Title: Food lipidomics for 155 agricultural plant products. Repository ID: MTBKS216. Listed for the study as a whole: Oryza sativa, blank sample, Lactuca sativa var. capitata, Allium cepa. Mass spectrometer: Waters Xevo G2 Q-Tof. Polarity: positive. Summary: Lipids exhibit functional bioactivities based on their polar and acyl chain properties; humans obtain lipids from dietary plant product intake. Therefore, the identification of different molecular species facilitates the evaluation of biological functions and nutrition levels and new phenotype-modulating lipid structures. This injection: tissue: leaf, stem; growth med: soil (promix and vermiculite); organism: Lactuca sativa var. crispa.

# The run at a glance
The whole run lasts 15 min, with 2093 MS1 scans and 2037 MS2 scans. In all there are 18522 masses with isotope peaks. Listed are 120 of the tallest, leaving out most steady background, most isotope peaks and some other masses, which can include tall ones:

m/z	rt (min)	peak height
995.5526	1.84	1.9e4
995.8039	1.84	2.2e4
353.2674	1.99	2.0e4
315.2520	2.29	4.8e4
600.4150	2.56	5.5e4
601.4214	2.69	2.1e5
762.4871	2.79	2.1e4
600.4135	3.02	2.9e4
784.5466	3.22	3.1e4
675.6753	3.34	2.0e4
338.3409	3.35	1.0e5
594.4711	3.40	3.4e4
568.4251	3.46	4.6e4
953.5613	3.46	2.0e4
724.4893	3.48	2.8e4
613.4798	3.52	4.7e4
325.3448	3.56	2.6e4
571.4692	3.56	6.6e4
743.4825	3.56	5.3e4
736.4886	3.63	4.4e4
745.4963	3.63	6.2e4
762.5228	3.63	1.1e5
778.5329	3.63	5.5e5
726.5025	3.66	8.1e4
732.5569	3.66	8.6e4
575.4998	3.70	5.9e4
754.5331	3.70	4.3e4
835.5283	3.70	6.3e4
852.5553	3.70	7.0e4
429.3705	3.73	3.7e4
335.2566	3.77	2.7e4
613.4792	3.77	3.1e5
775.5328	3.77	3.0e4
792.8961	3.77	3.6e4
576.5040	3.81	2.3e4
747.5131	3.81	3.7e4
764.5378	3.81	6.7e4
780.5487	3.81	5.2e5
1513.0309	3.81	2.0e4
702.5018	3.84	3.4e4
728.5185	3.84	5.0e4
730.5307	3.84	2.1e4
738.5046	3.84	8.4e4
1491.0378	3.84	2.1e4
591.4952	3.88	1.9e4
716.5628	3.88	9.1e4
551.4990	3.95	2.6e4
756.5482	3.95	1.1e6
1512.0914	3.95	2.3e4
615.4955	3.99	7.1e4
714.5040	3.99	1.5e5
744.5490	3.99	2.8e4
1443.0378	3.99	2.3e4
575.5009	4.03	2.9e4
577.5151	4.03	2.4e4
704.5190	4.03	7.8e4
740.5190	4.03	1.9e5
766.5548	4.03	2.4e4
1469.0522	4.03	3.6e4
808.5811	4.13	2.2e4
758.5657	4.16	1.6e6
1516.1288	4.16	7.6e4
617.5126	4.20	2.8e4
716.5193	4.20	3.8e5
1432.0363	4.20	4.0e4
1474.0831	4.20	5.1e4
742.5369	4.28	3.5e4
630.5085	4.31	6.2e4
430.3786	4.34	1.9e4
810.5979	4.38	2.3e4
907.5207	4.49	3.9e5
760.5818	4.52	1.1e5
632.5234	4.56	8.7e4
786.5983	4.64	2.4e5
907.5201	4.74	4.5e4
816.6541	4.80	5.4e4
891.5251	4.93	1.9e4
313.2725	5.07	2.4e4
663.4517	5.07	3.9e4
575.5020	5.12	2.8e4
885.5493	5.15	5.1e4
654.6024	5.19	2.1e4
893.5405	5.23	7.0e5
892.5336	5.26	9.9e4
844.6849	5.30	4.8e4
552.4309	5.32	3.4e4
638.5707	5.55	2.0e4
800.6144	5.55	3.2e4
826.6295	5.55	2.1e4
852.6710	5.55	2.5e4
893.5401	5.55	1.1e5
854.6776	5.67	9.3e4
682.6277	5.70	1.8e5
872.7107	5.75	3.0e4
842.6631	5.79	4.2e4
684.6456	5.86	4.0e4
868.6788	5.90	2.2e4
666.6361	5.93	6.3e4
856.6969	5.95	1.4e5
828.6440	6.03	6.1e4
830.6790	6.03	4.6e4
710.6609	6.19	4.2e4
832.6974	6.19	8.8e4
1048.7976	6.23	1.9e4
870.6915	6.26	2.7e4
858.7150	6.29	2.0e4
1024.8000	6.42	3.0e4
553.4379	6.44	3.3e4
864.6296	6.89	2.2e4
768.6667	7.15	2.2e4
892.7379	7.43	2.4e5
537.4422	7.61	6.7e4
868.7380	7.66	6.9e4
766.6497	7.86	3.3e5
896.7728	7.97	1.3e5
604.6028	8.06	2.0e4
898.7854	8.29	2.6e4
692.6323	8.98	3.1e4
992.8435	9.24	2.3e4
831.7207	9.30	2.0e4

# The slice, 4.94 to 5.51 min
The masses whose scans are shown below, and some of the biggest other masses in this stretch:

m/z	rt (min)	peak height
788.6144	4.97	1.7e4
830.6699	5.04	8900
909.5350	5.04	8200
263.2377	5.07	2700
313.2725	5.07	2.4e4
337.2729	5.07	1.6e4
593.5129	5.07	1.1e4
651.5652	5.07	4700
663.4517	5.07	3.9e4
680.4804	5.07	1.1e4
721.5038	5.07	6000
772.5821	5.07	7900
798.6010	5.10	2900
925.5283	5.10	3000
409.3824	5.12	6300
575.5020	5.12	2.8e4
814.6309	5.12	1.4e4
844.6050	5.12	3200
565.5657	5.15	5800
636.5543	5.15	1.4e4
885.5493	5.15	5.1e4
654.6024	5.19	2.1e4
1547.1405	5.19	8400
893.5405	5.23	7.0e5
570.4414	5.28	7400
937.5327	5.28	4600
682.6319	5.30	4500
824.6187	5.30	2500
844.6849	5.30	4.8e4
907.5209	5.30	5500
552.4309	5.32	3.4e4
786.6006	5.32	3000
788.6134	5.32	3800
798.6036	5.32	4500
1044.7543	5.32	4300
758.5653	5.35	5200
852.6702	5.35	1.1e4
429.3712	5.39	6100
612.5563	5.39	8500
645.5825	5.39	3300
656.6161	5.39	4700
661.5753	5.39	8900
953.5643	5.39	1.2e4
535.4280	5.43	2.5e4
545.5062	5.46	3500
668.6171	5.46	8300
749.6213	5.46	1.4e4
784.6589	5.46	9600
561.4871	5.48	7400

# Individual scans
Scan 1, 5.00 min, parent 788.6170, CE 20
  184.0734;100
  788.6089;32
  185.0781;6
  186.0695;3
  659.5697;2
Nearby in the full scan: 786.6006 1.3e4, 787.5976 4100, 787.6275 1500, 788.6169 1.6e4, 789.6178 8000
Level 3: PC 36:1 | C44H86NO8P | [M+H]+. Sum composition; the individual chains are not resolved.
Peaks: 184.0734: C5H15NO4P+

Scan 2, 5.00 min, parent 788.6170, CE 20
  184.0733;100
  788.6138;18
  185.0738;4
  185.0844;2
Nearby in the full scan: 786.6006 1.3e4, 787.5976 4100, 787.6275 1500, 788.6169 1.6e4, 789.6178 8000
Fragments are those of a phosphatidylcholine. Mass fits PC 36:1, C44H86NO8P, as [M+H]+. Sum composition; the individual chains are not resolved.
Peaks: 184.0733: C5H15NO4P+; 788.6138: C44H87NO8P+ (precursor)

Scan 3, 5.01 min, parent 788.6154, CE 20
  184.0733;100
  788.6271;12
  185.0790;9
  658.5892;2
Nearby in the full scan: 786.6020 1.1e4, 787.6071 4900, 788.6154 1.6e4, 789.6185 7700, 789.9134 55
Level 3: PC 36:1 | C44H86NO8P | [M+H]+.
Peaks: 184.0733: C5H15NO4P+

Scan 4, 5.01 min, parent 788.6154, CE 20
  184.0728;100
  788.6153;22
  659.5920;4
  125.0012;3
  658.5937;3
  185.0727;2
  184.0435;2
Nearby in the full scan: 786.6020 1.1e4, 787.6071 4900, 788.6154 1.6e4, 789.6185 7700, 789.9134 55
Fragments are those of a phosphatidylcholine. Mass fits PC 36:1, C44H86NO8P, as [M+H]+. Sum composition; the individual chains are not resolved.
Peaks: 184.0728: C5H15NO4P+; 788.6153: C44H87NO8P+ (precursor)

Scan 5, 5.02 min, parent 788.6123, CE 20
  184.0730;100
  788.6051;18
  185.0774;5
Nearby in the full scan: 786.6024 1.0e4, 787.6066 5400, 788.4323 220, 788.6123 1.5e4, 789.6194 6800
PC 36:1, C44H86NO8P, [M+H]+; phosphatidylcholine by its class-specific fragments.
Peaks: 184.0730: C5H15NO4P+

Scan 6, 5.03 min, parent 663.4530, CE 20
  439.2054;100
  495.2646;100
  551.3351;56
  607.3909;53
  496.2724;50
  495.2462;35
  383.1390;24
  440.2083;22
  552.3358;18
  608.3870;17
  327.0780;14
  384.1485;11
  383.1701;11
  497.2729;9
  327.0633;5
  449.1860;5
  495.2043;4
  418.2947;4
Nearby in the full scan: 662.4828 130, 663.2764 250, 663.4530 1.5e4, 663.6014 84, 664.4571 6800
Level 2: Tris(2,4-di-tert-butylphenyl)phosphate | C42H63O4P | [M+H]+ | CC(C)(C)c1ccc(OP(=O)(Oc2ccc(C(C)(C)C)cc2C(C)(C)C)Oc2ccc(C(C)(C)C)cc2C(C)(C)C)c(C(C)(C)C)c1. Class: Organic acids and derivatives / Organic phosphoric acids and derivatives.
Peaks: 383.1390: C22H24O4P+; 439.2054: C26H32O4P+; 495.2646: C30H40O4P+; 607.3909: C38H56O4P+ loss of C4H8

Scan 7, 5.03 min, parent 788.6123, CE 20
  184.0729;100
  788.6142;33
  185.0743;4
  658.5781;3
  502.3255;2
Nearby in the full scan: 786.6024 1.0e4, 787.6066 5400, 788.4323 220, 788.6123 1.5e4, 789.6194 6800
Fragments are those of a phosphatidylcholine. Mass fits PC 36:1, C44H86NO8P, as [M+H]+.
Peaks: 184.0729: C5H15NO4P+; 788.6142: C44H87NO8P+ (precursor)

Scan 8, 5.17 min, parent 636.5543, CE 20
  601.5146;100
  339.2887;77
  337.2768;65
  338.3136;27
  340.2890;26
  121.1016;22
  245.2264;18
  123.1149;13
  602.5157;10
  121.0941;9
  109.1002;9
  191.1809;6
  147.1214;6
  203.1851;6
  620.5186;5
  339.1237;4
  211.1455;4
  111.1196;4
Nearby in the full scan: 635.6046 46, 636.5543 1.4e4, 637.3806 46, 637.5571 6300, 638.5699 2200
Ion formula C39H74NO5+; adduct and structure open. Class: Glycerolipids.
Peaks: 109.1002: C8H13+; 191.1809: C14H23+; 245.2264: C18H29+; 339.2887: C21H39O3+; 601.5146: C39H69O4+ loss of H2O + NH3

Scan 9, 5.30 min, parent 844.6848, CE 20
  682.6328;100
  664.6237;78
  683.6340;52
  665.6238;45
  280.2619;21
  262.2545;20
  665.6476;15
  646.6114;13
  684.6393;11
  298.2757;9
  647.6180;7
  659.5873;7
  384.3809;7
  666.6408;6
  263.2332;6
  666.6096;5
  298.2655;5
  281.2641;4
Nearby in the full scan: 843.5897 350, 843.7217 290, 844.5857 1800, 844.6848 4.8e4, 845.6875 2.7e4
Likely formula C48H93NO10 ([M+H]+, ion C48H94NO10+). Class: Sphingolipids.
Peaks: 262.2545: C18H32N+; 280.2619: C18H34NO+; 298.2757: C18H36NO2+; 384.3809: C24H50NO2+; 646.6114: C42H80NO3+; 647.6180: C46H79O+; 659.5873: C39H79O7+; 664.6237: C42H82NO4+; 665.6238: C46H81O2+; 665.6476: C43H85O4+; 666.6096: C41H80NO5+; 666.6408: C42H84NO4+; 682.6328: C42H84NO5+; 683.6340: C46H83O3+

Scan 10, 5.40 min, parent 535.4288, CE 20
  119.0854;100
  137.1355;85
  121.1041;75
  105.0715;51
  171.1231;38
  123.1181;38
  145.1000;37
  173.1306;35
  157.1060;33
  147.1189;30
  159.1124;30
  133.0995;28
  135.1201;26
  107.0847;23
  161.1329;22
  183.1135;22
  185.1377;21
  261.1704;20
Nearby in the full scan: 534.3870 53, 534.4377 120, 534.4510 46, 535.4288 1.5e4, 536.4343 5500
Tentative composition C40H55+. Much of the strong signal is not assigned to this ion.

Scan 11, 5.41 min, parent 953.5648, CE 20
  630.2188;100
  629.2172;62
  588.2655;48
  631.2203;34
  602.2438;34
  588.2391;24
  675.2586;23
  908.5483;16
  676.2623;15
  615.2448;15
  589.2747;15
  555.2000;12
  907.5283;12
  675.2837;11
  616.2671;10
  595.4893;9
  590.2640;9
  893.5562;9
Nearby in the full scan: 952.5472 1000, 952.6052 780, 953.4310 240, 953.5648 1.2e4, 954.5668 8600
Losses from the precursor: CH3NO to 908.5483, C2H6O to 907.5283. Formula: undetermined. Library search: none.

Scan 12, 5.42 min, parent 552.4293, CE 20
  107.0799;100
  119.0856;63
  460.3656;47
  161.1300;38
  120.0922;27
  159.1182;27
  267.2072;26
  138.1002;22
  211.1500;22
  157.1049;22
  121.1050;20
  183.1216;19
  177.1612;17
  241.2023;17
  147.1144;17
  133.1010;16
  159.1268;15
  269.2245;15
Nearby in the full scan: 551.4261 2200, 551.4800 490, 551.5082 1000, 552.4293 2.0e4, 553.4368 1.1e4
Small ions: 119.0856 C9H11+, 107.0799 C3H11N2O2+. Formula: undetermined. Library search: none.

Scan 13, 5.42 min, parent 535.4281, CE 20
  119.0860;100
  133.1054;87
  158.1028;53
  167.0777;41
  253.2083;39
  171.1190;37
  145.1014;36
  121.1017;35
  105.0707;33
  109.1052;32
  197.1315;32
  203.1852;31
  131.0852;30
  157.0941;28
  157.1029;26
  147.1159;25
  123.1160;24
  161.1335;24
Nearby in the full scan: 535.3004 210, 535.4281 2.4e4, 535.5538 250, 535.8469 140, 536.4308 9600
Tentative composition C40H55+. A better scan would help confirm this. Much of the strong signal is not assigned to this ion.

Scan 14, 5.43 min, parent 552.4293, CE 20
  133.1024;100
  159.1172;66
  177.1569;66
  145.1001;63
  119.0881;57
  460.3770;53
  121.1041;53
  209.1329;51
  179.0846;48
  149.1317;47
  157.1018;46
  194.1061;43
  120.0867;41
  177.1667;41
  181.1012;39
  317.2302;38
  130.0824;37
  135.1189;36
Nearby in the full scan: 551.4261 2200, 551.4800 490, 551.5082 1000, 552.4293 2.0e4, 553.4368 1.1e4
Small ions: 159.1172 C12H15+, 157.1018 C12H13+. Formula: undetermined. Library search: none.

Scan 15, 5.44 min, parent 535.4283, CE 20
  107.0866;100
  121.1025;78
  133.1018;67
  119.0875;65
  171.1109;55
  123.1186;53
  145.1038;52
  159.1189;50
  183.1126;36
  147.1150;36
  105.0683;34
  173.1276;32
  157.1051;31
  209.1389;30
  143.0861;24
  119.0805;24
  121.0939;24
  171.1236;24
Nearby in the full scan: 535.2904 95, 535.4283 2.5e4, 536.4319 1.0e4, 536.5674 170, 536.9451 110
Tentative composition C40H55+. A better scan would help confirm this. Much of the strong signal is not assigned to this ion.

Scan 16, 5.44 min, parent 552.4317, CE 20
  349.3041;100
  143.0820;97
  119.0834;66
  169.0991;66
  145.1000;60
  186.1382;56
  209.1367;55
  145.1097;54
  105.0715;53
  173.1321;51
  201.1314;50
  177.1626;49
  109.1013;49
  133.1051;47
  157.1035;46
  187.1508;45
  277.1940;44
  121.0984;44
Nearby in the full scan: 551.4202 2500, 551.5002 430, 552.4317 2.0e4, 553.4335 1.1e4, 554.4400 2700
Small ions: 109.1013 C8H13+. Formula: undetermined. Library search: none.

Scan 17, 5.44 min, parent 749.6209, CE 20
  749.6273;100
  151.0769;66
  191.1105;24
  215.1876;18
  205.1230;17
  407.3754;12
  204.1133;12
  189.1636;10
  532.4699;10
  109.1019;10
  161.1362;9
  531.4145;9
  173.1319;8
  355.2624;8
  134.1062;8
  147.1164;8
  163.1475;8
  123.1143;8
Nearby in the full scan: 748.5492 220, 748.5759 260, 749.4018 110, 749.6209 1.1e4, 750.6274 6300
Tentative composition C53H81O2+. A better scan would help confirm this.
Peaks: 109.1019: C8H13+; 147.1164: C11H15+; 151.0769: C9H11O2+; 163.1475: C12H19+; 173.1319: C13H17+; 189.1636: C14H21+; 205.1230: C13H17O2+; 355.2624: C24H35O2+; 531.4145: C37H55O2+; 749.6273: C53H81O2+ (precursor)
Candidates for C53H80O2 [M+H]+, with the chance of each: Plastoquinone, CC(C)=CCCC(C)=CCCC(C)=CCCC(C)=CCCC(C)=CCCC(C)=CCCC(C)=CCCC(C)=CCCC(C)=CCC1=CC(=O)C(C)=C(C)C1=O (31%); CC(C)=CCCC(C)=CCCC(C)=CCCC(C)=CCCC(C)=CCCC=C(C)CCC(C)=CCCC(C)=CCCC(C)=CCC1=CC(=O)C(C)=C(C)C1=O (6%); CC(C)=CCCC(C)=CCCC(C)=CCCC(C)=CCCC(C)=CCCC(C)=CCCC(C)=CCCC(C)=CCCC(C)=CCCC1=CC(=O)C=C(C)C1=O (4%); none of these (59%)

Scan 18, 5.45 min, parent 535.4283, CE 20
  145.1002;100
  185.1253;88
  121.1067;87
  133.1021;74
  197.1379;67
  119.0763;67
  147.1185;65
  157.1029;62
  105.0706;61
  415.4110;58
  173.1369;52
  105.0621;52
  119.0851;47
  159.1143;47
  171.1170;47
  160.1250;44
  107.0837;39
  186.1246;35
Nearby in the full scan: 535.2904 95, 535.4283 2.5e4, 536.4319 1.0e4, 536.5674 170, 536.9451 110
Tentative composition C40H55+. A better scan would help confirm this. Much of the strong signal is not assigned to this ion.

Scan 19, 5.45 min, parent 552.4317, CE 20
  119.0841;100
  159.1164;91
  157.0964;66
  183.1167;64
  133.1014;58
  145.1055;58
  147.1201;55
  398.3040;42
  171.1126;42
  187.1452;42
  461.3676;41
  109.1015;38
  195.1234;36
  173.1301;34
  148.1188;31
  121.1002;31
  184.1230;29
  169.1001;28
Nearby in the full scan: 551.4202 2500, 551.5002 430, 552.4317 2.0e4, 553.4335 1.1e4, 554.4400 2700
Losses from the precursor: C3H9NO2 to 461.3676. Small ions: 133.1014 C10H13+, 109.1015 C8H13+. Formula: undetermined. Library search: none.

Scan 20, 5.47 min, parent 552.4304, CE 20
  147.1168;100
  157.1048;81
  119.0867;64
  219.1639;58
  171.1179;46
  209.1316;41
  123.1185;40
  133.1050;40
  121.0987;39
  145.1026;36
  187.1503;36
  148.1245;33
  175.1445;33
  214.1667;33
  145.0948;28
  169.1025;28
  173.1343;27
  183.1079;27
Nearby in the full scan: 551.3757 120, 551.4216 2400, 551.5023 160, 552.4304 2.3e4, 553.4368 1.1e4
Formula: undetermined. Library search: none.

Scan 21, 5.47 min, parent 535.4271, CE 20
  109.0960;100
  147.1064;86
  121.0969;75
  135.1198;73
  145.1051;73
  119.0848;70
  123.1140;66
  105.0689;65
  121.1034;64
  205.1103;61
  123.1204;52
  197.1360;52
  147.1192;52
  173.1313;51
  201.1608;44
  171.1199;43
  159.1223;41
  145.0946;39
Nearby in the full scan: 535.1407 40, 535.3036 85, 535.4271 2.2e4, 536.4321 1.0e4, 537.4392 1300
Tentative composition C40H55+. A better scan would help confirm this. Much of the strong signal is not assigned to this ion.

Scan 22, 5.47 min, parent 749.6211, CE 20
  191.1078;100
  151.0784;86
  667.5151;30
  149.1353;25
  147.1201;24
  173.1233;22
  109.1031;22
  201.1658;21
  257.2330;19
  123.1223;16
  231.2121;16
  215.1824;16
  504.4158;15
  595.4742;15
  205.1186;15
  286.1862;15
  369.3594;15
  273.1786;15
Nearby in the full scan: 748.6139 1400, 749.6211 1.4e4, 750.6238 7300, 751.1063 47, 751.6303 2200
Tentative composition C53H81O2+. A better scan would help confirm this.

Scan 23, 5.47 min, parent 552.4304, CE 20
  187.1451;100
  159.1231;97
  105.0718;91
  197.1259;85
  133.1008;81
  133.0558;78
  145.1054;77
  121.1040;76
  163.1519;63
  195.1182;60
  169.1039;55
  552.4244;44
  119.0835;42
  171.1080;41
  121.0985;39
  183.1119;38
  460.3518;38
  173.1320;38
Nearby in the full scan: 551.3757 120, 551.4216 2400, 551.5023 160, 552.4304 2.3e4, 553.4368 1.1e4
Formula: undetermined. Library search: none.

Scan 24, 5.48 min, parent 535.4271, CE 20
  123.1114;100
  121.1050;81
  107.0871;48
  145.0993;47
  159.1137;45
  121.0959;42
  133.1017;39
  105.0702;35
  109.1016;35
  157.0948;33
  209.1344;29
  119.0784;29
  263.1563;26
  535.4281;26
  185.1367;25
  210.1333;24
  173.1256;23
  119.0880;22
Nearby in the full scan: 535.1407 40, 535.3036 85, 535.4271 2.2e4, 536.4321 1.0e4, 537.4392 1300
Tentative composition C40H55+. A better scan would help confirm this. Much of the strong signal is not assigned to this ion.

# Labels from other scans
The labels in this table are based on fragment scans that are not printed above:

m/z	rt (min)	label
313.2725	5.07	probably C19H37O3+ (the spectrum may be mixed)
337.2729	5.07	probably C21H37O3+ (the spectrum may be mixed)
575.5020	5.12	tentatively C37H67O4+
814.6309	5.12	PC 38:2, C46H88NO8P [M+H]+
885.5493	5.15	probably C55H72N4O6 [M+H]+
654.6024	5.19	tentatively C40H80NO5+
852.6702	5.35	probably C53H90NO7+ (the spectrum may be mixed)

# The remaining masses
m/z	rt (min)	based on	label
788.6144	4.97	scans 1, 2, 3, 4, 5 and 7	PC 36:1, C44H86NO8P [M+H]+
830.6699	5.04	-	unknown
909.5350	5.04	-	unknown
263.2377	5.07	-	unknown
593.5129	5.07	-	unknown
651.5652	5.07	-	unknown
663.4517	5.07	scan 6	putatively Tris(2,4-di-tert-butylphenyl)phosphate, C42H63O4P [M+H]+, usually a lab contaminant
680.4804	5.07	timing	probably [M+NH4]+ of the molecule that gives 663.4517 (putatively Tris(2,4-di-tert-butylphenyl)phosphate), usually a lab contaminant
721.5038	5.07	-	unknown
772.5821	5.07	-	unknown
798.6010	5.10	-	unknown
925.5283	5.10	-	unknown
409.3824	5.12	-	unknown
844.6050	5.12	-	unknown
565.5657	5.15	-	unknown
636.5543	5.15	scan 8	C39H74NO5+
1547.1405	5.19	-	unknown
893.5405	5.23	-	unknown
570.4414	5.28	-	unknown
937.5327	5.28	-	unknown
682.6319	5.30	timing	probably an in-source fragment of the molecule that gives 844.6849 (C48H93NO10)
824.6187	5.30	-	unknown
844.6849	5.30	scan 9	probably C48H93NO10 [M+H]+
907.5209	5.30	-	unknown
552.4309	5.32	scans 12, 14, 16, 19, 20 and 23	unknown
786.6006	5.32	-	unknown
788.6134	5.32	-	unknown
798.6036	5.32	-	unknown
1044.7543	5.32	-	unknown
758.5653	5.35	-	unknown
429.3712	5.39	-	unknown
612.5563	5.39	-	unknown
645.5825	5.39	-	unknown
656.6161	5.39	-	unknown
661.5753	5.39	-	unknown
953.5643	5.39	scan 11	unknown
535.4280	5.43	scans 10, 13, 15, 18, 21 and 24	tentatively C40H55+ (the spectrum may be mixed)
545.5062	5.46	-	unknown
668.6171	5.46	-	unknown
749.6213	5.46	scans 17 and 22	tentatively C53H81O2+
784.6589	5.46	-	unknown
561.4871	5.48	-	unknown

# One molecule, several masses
- At 5.07 min, 2 masses probably come from one molecule, putatively Tris(2,4-di-tert-butylphenyl)phosphate (C42H63O4P), usually a lab contaminant: 663.4517 [M+H]+ and 680.4804 [M+NH4]+.
- At 5.30 min, 2 masses probably come from one molecule, C48H93NO10: 844.6849 [M+H]+ and 682.6319 fragment.